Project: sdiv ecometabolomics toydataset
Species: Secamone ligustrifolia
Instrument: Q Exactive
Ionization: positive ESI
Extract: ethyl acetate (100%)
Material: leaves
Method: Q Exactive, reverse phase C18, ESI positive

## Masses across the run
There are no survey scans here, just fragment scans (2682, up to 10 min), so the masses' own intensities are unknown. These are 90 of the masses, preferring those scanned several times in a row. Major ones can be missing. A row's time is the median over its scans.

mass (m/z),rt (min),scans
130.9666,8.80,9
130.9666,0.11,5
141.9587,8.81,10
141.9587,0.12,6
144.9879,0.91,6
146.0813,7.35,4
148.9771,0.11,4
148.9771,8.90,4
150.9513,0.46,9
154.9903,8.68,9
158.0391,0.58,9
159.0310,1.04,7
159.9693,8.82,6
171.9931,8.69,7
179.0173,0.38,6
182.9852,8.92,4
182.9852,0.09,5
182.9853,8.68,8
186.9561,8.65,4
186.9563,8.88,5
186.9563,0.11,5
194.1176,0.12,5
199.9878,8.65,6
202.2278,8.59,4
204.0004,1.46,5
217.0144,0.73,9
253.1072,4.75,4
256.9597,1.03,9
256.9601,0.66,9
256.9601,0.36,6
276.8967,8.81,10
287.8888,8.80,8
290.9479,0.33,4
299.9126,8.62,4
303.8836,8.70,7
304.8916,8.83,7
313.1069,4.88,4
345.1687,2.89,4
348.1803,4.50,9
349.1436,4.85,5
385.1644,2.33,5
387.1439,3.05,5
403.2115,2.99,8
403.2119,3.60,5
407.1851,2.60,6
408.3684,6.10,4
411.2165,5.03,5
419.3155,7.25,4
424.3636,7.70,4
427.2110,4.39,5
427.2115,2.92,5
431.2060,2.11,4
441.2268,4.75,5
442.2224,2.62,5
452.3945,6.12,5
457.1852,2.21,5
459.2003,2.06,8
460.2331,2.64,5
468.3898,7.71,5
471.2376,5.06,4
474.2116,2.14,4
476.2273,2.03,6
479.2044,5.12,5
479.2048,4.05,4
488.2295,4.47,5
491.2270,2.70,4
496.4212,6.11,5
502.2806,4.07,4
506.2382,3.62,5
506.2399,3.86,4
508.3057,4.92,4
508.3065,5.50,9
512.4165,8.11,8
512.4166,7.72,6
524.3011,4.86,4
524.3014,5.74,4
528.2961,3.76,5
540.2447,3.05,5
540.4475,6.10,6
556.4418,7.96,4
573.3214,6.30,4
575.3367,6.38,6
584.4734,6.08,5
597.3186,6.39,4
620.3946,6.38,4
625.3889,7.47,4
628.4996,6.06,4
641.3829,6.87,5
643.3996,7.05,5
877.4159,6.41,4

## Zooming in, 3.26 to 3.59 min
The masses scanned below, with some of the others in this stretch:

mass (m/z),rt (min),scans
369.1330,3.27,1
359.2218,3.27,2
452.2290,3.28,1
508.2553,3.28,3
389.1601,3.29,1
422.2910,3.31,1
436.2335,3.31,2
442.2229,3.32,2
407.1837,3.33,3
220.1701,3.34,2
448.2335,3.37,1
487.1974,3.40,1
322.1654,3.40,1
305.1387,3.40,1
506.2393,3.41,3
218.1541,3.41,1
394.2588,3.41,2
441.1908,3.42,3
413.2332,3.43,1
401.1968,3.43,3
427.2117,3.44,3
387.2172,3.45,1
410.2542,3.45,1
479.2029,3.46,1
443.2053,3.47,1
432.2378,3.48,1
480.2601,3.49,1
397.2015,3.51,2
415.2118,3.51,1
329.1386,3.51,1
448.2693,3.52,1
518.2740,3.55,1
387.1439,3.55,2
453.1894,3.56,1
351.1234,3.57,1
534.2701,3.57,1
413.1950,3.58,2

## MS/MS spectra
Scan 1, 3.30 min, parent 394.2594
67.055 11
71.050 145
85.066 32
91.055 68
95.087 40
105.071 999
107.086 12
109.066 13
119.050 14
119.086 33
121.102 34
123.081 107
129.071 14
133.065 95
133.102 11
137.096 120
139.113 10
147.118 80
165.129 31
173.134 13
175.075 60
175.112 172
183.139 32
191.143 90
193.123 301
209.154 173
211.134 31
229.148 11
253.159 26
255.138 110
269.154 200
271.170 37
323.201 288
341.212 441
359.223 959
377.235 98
C22H36NO5+; most likely C22H32O5 as [M+NH4]+. No structure assigned. Confidence 0.99.
Annotated peaks: 71.050 C4H7O+ | 91.055 C7H7+ | 105.071 C8H9+ | 123.081 C8H11O+ | 133.065 C9H9O+ | 137.096 C9H13O+ | 147.118 C11H15+ | 175.075 C11H11O2+ | 175.112 C12H15O+ | 191.143 C13H19O+ | 193.123 C12H17O2+ | 209.154 C13H21O2+ (C9H15NO3 lost) | 323.201 C22H27O2+ | 341.212 C22H29O3+ (2 H2O + NH3 lost) | 359.223 C22H31O4+ (H2O + NH3 lost) | 377.235 C22H33O5+ (NH3 lost)

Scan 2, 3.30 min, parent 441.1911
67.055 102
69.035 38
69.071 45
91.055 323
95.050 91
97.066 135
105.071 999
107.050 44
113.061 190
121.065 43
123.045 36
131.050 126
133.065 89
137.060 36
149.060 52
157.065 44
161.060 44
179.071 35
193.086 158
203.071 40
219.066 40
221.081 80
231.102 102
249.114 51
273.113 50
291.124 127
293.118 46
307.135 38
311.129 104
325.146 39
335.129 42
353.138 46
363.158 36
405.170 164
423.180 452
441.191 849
Composition C25H29O7+; not identified further. Confidence 1.00.
Annotated peaks: 67.055 C5H7+ | 69.071 C5H9+ | 91.055 C7H7+ | 95.050 C6H7O+ | 97.066 C6H9O+ | 105.071 C8H9+ | 107.050 C7H7O+ | 113.061 C6H9O2+ | 121.065 C8H9O+ | 131.050 C9H7O+ | 133.065 C9H9O+ | 149.060 C9H9O2+ | 157.065 C11H9O+ | 161.060 C10H9O2+ | 219.066 C12H11O4+ | 231.102 C14H15O3+ | 249.114 C14H17O4+ (C11H12O3 lost) | 273.113 C16H17O4+ (C9H12O3 lost) | 291.124 C16H19O5+ (C9H10O2 lost) | 293.118 C19H17O3+ (C6H12O4 lost) | 311.129 C19H19O4+ (C6H10O3 lost) | 335.129 C21H19O4+ (C4H10O3 lost) | 405.170 C25H25O5+ (2 H2O lost) | 423.180 C25H27O6+ (H2O lost) | 441.191 C25H29O7+ (precursor)

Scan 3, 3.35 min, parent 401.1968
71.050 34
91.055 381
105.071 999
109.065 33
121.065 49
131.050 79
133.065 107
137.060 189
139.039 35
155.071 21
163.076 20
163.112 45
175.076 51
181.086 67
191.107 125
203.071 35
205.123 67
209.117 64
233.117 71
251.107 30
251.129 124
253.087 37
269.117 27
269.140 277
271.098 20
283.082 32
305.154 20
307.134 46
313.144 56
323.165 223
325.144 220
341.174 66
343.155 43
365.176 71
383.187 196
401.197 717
Composition C23H29O6+; not identified further. Confidence 0.99.
Annotated peaks: 91.055 C7H7+ | 105.071 C8H9+ | 121.065 C8H9O+ | 131.050 C9H7O+ | 133.065 C9H9O+ | 137.060 C8H9O2+ | 163.112 C11H15O+ | 175.076 C11H11O2+ | 181.086 C10H13O3+ | 191.107 C12H15O2+ | 205.123 C13H17O2+ (C10H12O4 lost) | 209.117 C12H17O3+ (C11H12O3 lost) | 233.117 C14H17O3+ (C9H12O3 lost) | 251.129 C14H19O4+ (C9H10O2 lost) | 269.140 C14H21O5+ (C9H8O lost) | 307.134 C20H19O3+ | 313.144 C19H21O4+ (C4H8O2 lost) | 323.165 C21H23O3+ (C2H6O3 lost) | 325.144 C20H21O4+ (C3H8O2 lost) | 343.155 C20H23O5+ (C3H6O lost) | 365.176 C23H25O4+ (2 H2O lost) | 383.187 C23H27O5+ (H2O lost) | 401.197 C23H29O6+ (precursor)

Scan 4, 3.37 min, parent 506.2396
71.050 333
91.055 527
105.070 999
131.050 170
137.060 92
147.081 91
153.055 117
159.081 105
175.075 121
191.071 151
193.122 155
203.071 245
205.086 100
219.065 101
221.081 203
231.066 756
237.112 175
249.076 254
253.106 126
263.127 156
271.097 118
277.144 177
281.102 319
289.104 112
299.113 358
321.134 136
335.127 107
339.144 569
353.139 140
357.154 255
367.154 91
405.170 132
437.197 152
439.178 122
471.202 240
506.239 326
C26H36NO9+; most likely C26H32O9 as [M+NH4]+. No structure assigned. Confidence 0.96.
Annotated peaks: 71.050 C4H7O+ | 91.055 C7H7+ | 105.070 C8H9+ | 131.050 C9H7O+ | 137.060 C8H9O2+ | 147.081 C10H11O+ | 153.055 C8H9O3+ | 159.081 C11H11O+ | 175.075 C11H11O2+ | 191.071 C11H11O3+ | 193.122 C12H17O2+ | 203.071 C12H11O3+ | 205.086 C12H13O3+ | 219.065 C12H11O4+ | 231.066 C13H11O4+ | 237.112 C13H17O4+ | 249.076 C13H13O5+ | 271.097 C16H15O4+ | 277.144 C16H21O4+ | 281.102 C14H17O6+ | 299.113 C14H19O7+ | 321.134 C17H21O6+ (C9H15NO3 lost) | 339.144 C17H23O7+ (C9H13NO2 lost) | 405.170 C25H25O5+ | 439.178 C25H27O7+ | 471.202 C26H31O8+ (H2O + NH3 lost) | 506.239 C26H36NO9+ (precursor)

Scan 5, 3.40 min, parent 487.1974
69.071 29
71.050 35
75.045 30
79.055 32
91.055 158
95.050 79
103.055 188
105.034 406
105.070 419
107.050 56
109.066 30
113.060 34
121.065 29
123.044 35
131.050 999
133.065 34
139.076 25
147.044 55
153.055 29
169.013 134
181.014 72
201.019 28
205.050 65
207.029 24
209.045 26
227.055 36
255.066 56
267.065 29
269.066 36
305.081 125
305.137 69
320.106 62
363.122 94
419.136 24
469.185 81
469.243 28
Best ion formula, uncertain: C26H31O9+. A better scan would help confirm this. Confidence 0.60.
Annotated peaks: 91.055 C7H7+ | 95.050 C6H7O+ | 103.055 C8H7+ | 105.034 C7H5O+ | 105.070 C8H9+ | 107.050 C7H7O+ | 131.050 C9H7O+ | 147.044 C9H7O2+ | 169.013 C7H5O5+ | 181.014 C8H5O5+ | 205.050 C11H9O4+ | 255.066 C15H11O4+

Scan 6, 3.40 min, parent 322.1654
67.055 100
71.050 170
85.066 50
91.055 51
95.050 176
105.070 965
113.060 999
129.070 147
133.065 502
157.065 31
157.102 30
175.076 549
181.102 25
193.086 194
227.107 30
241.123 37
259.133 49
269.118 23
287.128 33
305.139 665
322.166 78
C17H24NO5+; most likely C17H20O5 as [M+NH4]+. No structure assigned. Confidence 0.97.
Annotated peaks: 67.055 C5H7+ | 71.050 C4H7O+ | 85.066 C5H9O+ | 91.055 C7H7+ | 95.050 C6H7O+ | 105.070 C8H9+ | 113.060 C6H9O2+ | 129.070 C10H9+ (C7H15NO5 lost) | 133.065 C9H9O+ (C8H15NO4 lost) | 175.076 C11H11O2+ (C6H13NO3 lost) | 193.086 C11H13O3+ (C6H11NO2 lost) | 259.133 C16H19O3+ (CH5NO2 lost) | 305.139 C17H21O5+ (NH3 lost) | 322.166 C17H24NO5+ (precursor)

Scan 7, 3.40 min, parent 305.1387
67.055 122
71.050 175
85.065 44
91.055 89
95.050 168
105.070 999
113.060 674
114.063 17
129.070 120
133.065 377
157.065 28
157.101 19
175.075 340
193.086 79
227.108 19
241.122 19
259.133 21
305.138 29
Elutes with scan 6, and the two masses fit one molecule, C17H20O5, as [M+NH4]+ there and [M+H]+ here. So this ion is probably C17H21O5+.
Annotated peaks: 67.055 C5H7+ | 71.050 C4H7O+ | 85.065 C5H9O+ | 91.055 C7H7+ | 95.050 C6H7O+ | 105.070 C8H9+ | 113.060 C6H9O2+ (C11H12O3 lost) | 129.070 C10H9+ (C7H12O5 lost) | 133.065 C9H9O+ (C8H12O4 lost) | 175.075 C11H11O2+ (C6H10O3 lost) | 305.138 C17H21O5+ (precursor)

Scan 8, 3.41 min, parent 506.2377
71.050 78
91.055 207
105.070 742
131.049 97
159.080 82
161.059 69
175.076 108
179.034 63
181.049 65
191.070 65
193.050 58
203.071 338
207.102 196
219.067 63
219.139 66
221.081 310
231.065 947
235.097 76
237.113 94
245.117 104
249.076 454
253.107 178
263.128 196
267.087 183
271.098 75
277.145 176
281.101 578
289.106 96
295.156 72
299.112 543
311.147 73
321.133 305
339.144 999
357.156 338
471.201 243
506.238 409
C26H36NO9+; most likely C26H32O9 as [M+NH4]+. No structure assigned. Confidence 0.97.
Annotated peaks: 71.050 C4H7O+ | 91.055 C7H7+ | 105.070 C8H9+ | 131.049 C9H7O+ | 159.080 C11H11O+ | 175.076 C11H11O2+ | 179.034 C9H7O4+ | 191.070 C11H11O3+ | 193.050 C10H9O4+ | 203.071 C12H11O3+ | 207.102 C12H15O3+ | 219.067 C12H11O4+ | 219.139 C14H19O2+ | 221.081 C12H13O4+ | 235.097 C13H15O4+ | 237.113 C13H17O4+ | 263.128 C15H19O4+ | 267.087 C13H15O6+ | 271.098 C16H15O4+ | 277.145 C16H21O4+ | 295.156 C16H23O5+ | 321.133 C17H21O6+ (C9H15NO3 lost) | 339.144 C17H23O7+ (C9H13NO2 lost) | 357.156 C17H25O8+ (C9H11NO lost) | 506.238 C26H36NO9+ (precursor)

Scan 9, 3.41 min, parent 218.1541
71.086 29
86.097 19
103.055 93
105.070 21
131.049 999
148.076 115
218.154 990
C14H20NO+; most likely C14H19NO as [M+H]+. No structure assigned. Confidence 0.96. Likely class: Cinnamic acids and derivatives.
Ranked candidates for C14H19NO [M+H]+: N-(2-methylbutyl)-3-phenylprop-2-enamide, CCC(C)CNC(=O)C=Cc1ccccc1 (17%) | N-pentyl-3-phenylprop-2-enamide, CCCCCNC(=O)C=Cc1ccccc1 (12%) | N-(3-methylbutyl)-3-phenylprop-2-enamide, CC(C)CCNC(=O)C=Cc1ccccc1 (6%) | something else (65%)
Annotated peaks: 103.055 C8H7+ (C6H13NO lost) | 131.049 C9H7O+ (C5H13N lost) | 148.076 C9H10NO+ (C5H10 lost) | 218.154 C14H20NO+ (precursor)

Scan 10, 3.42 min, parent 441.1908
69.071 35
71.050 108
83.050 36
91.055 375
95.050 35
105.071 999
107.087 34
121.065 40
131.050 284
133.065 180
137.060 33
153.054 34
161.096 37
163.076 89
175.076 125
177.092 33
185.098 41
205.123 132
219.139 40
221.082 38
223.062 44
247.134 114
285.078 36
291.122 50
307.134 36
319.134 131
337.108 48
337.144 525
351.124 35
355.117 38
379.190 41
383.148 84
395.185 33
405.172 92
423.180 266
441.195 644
Composition C25H29O7+; not identified further. Confidence 0.98.
Annotated peaks: 71.050 C4H7O+ | 91.055 C7H7+ | 105.071 C8H9+ | 131.050 C9H7O+ | 133.065 C9H9O+ | 163.076 C10H11O2+ | 175.076 C11H11O2+ | 185.098 C13H13O+ | 205.123 C13H17O2+ | 219.139 C14H19O2+ | 223.062 C11H11O5+ | 247.134 C15H19O3+ (C10H10O4 lost) | 319.134 C21H19O3+ (C4H10O4 lost) | 337.108 C20H17O5+ (C5H12O2 lost) | 337.144 C21H21O4+ (C4H8O3 lost) | 405.172 C25H25O5+ (2 H2O lost) | 441.195 C25H29O7+ (precursor)

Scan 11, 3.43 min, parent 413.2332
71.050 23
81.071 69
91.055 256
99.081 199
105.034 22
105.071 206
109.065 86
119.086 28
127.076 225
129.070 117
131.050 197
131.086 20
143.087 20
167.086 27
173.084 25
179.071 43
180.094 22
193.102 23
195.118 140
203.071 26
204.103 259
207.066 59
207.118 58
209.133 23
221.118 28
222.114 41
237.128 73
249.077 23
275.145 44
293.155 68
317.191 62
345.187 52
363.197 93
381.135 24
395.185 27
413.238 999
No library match. No formula scored well. Low-mass fragments fit 143.087 C11H11+, 131.086 C10H11+, 129.070 C10H9+, 127.076 C7H11O2+, 119.086 C9H11+, 109.065 C7H9O+, 105.071 C8H9+, 99.081 C6H11O+, 91.055 C7H7+, 81.071 C6H9+, 71.050 C4H7O+.

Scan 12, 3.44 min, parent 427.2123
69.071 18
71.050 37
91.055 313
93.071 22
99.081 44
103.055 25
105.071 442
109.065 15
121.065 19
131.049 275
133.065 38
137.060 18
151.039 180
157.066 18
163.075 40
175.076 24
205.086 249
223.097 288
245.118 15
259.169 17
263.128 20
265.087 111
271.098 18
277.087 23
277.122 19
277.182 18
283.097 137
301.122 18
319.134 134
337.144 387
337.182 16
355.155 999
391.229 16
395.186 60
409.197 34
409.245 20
C25H31O6+; most likely C25H30O6 as [M+H]+. No structure assigned. Confidence 0.70.
Annotated peaks: 91.055 C7H7+ | 99.081 C6H11O+ | 105.071 C8H9+ | 131.049 C9H7O+ | 151.039 C8H7O3+ | 205.086 C12H13O3+ | 223.097 C12H15O4+ | 265.087 C17H13O3+ (C8H18O3 lost) | 283.097 C17H15O4+ (C8H16O2 lost) | 337.144 C21H21O4+ (C4H10O2 lost) | 355.155 C21H23O5+ (C4H8O lost) | 395.186 C24H27O5+ (CH4O lost)

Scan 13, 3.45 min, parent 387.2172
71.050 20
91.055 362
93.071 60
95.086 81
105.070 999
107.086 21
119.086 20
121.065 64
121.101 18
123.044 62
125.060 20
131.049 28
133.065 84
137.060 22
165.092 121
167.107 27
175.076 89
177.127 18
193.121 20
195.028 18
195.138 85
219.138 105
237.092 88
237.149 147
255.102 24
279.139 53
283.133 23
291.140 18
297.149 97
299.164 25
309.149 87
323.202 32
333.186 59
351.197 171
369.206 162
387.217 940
Best ion formula, uncertain: C23H31O5+. Confidence 0.87.
Annotated peaks: 91.055 C7H7+ | 93.071 C7H9+ | 95.086 C7H11+ | 105.070 C8H9+ | 121.065 C8H9O+ | 123.044 C7H7O2+ | 133.065 C9H9O+ | 165.092 C10H13O2+ | 175.076 C11H11O2+ | 195.138 C12H19O2+ (C11H12O3 lost) | 219.138 C14H19O2+ (C9H12O3 lost) | 237.149 C14H21O3+ (C9H10O2 lost) | 297.149 C19H21O3+ (C4H10O2 lost) | 309.149 C20H21O3+ | 333.186 C23H25O2+ (3 H2O lost) | 351.197 C23H27O3+ (2 H2O lost) | 387.217 C23H31O5+ (precursor)

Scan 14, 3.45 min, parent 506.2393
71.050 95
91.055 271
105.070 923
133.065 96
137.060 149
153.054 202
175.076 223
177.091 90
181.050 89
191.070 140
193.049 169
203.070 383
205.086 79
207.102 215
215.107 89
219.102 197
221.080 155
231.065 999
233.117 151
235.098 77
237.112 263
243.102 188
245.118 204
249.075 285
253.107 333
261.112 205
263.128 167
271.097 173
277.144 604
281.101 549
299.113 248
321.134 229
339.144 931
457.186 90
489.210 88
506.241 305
C26H36NO9+; most likely C26H32O9 as [M+NH4]+. No structure assigned. Confidence 0.97.
Annotated peaks: 71.050 C4H7O+ | 91.055 C7H7+ | 105.070 C8H9+ | 133.065 C9H9O+ | 137.060 C8H9O2+ | 153.054 C8H9O3+ | 175.076 C11H11O2+ | 177.091 C11H13O2+ | 181.050 C9H9O4+ | 191.070 C11H11O3+ | 207.102 C12H15O3+ | 215.107 C14H15O2+ | 219.102 C13H15O3+ | 231.065 C13H11O4+ | 235.098 C13H15O4+ | 243.102 C15H15O3+ | 245.118 C15H17O3+ | 253.107 C13H17O5+ | 261.112 C15H17O4+ | 271.097 C16H15O4+ | 277.144 C16H21O4+ | 299.113 C14H19O7+ | 321.134 C17H21O6+ (C9H15NO3 lost) | 457.186 C25H29O8+ | 506.241 C26H36NO9+ (precursor)

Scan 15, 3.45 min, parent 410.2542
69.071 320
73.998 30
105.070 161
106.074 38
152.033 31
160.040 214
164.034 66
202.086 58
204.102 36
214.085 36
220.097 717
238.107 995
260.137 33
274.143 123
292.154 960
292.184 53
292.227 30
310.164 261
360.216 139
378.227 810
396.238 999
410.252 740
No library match. No formula scored well. Low-mass fragments fit 105.070 C8H9+, 69.071 C5H9+.

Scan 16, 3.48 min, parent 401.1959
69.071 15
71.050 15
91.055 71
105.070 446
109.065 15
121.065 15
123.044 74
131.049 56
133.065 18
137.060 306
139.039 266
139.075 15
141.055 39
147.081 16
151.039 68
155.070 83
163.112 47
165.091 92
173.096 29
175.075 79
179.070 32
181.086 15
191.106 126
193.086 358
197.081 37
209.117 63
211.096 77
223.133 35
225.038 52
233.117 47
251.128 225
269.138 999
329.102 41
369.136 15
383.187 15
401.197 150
Best ion formula, uncertain: C23H29O6+. Confidence 0.82.
Annotated peaks: 91.055 C7H7+ | 105.070 C8H9+ | 123.044 C7H7O2+ | 131.049 C9H7O+ | 137.060 C8H9O2+ | 139.039 C7H7O3+ | 151.039 C8H7O3+ | 155.070 C8H11O3+ | 163.112 C11H15O+ | 165.091 C10H13O2+ | 175.075 C11H11O2+ | 193.086 C11H13O3+ | 211.096 C11H15O4+ (C12H14O2 lost) | 269.138 C14H21O5+ (C9H8O lost) | 329.102 C18H17O6+ (C5H12 lost) | 401.197 C23H29O6+ (precursor)

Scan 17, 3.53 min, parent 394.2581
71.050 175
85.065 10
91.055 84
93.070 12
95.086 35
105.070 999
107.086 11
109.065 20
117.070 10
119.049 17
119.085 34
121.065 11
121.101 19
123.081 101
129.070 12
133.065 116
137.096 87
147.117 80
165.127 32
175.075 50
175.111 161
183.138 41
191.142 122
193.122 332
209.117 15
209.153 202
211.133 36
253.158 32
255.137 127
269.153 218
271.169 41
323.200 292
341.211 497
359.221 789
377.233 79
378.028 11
Best ion formula, uncertain: C22H36NO5+. This spectrum alone may not be enough to confirm it.

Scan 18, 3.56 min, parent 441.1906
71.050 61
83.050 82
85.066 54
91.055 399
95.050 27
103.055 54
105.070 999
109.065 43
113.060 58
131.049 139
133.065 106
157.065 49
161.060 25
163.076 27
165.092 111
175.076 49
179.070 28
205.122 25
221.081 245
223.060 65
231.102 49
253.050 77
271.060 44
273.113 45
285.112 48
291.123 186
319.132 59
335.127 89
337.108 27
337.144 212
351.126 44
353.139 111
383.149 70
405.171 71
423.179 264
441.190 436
C25H29O7+; most likely C25H28O7 as [M+H]+. No structure assigned. Confidence 0.84.
Annotated peaks: 71.050 C4H7O+ | 83.050 C5H7O+ | 85.066 C5H9O+ | 91.055 C7H7+ | 103.055 C8H7+ | 105.070 C8H9+ | 109.065 C7H9O+ | 113.060 C6H9O2+ | 131.049 C9H7O+ | 133.065 C9H9O+ | 157.065 C11H9O+ | 165.092 C10H13O2+ | 175.076 C11H11O2+ | 231.102 C14H15O3+ | 253.050 C15H9O4+ (C10H20O3 lost) | 273.113 C16H17O4+ (C9H12O3 lost) | 285.112 C17H17O4+ (C8H12O3 lost) | 291.123 C16H19O5+ (C9H10O2 lost) | 337.144 C21H21O4+ (C4H8O3 lost) | 353.139 C21H21O5+ (C4H8O2 lost) | 383.149 C22H23O6+ (C3H6O lost) | 405.171 C25H25O5+ (2 H2O lost) | 441.190 C25H29O7+ (precursor)

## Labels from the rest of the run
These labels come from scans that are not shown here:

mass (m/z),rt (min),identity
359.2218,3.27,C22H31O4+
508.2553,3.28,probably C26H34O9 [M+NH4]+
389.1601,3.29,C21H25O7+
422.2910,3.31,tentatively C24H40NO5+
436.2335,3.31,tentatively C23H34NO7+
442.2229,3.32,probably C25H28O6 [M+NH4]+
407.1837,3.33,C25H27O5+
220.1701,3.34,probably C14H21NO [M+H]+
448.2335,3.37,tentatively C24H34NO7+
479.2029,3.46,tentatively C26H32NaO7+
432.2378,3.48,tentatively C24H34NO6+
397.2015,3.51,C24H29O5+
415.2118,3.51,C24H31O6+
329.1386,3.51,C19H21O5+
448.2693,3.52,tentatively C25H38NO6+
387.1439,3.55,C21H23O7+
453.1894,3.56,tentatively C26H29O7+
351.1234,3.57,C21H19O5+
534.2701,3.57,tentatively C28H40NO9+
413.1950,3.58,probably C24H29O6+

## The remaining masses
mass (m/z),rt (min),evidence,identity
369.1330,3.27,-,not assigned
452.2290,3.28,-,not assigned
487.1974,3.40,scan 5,tentatively C26H31O9+
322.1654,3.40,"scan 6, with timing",probably [M+NH4]+ of the molecule that gives 305.1387 (C17H20O5)
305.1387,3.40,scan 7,probably C17H20O5 [M+H]+
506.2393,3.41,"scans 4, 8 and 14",probably C26H32O9 [M+NH4]+
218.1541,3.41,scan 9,probably C14H19NO [M+H]+
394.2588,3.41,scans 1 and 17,probably C22H32O5 [M+NH4]+
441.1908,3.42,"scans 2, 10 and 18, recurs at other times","probably C25H28O7 [M+H]+ (perhaps background, or a peak's tail)"
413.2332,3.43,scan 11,not assigned
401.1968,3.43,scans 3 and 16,C23H29O6+
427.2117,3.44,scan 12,probably C25H30O6 [M+H]+
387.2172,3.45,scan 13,tentatively C23H31O5+
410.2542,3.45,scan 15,not assigned
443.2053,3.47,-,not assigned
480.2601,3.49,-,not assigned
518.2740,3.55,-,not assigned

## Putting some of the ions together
- At 3.40 min, 2 masses probably come from one molecule, C17H20O5: 305.1387 [M+H]+ and 322.1654 [M+NH4]+.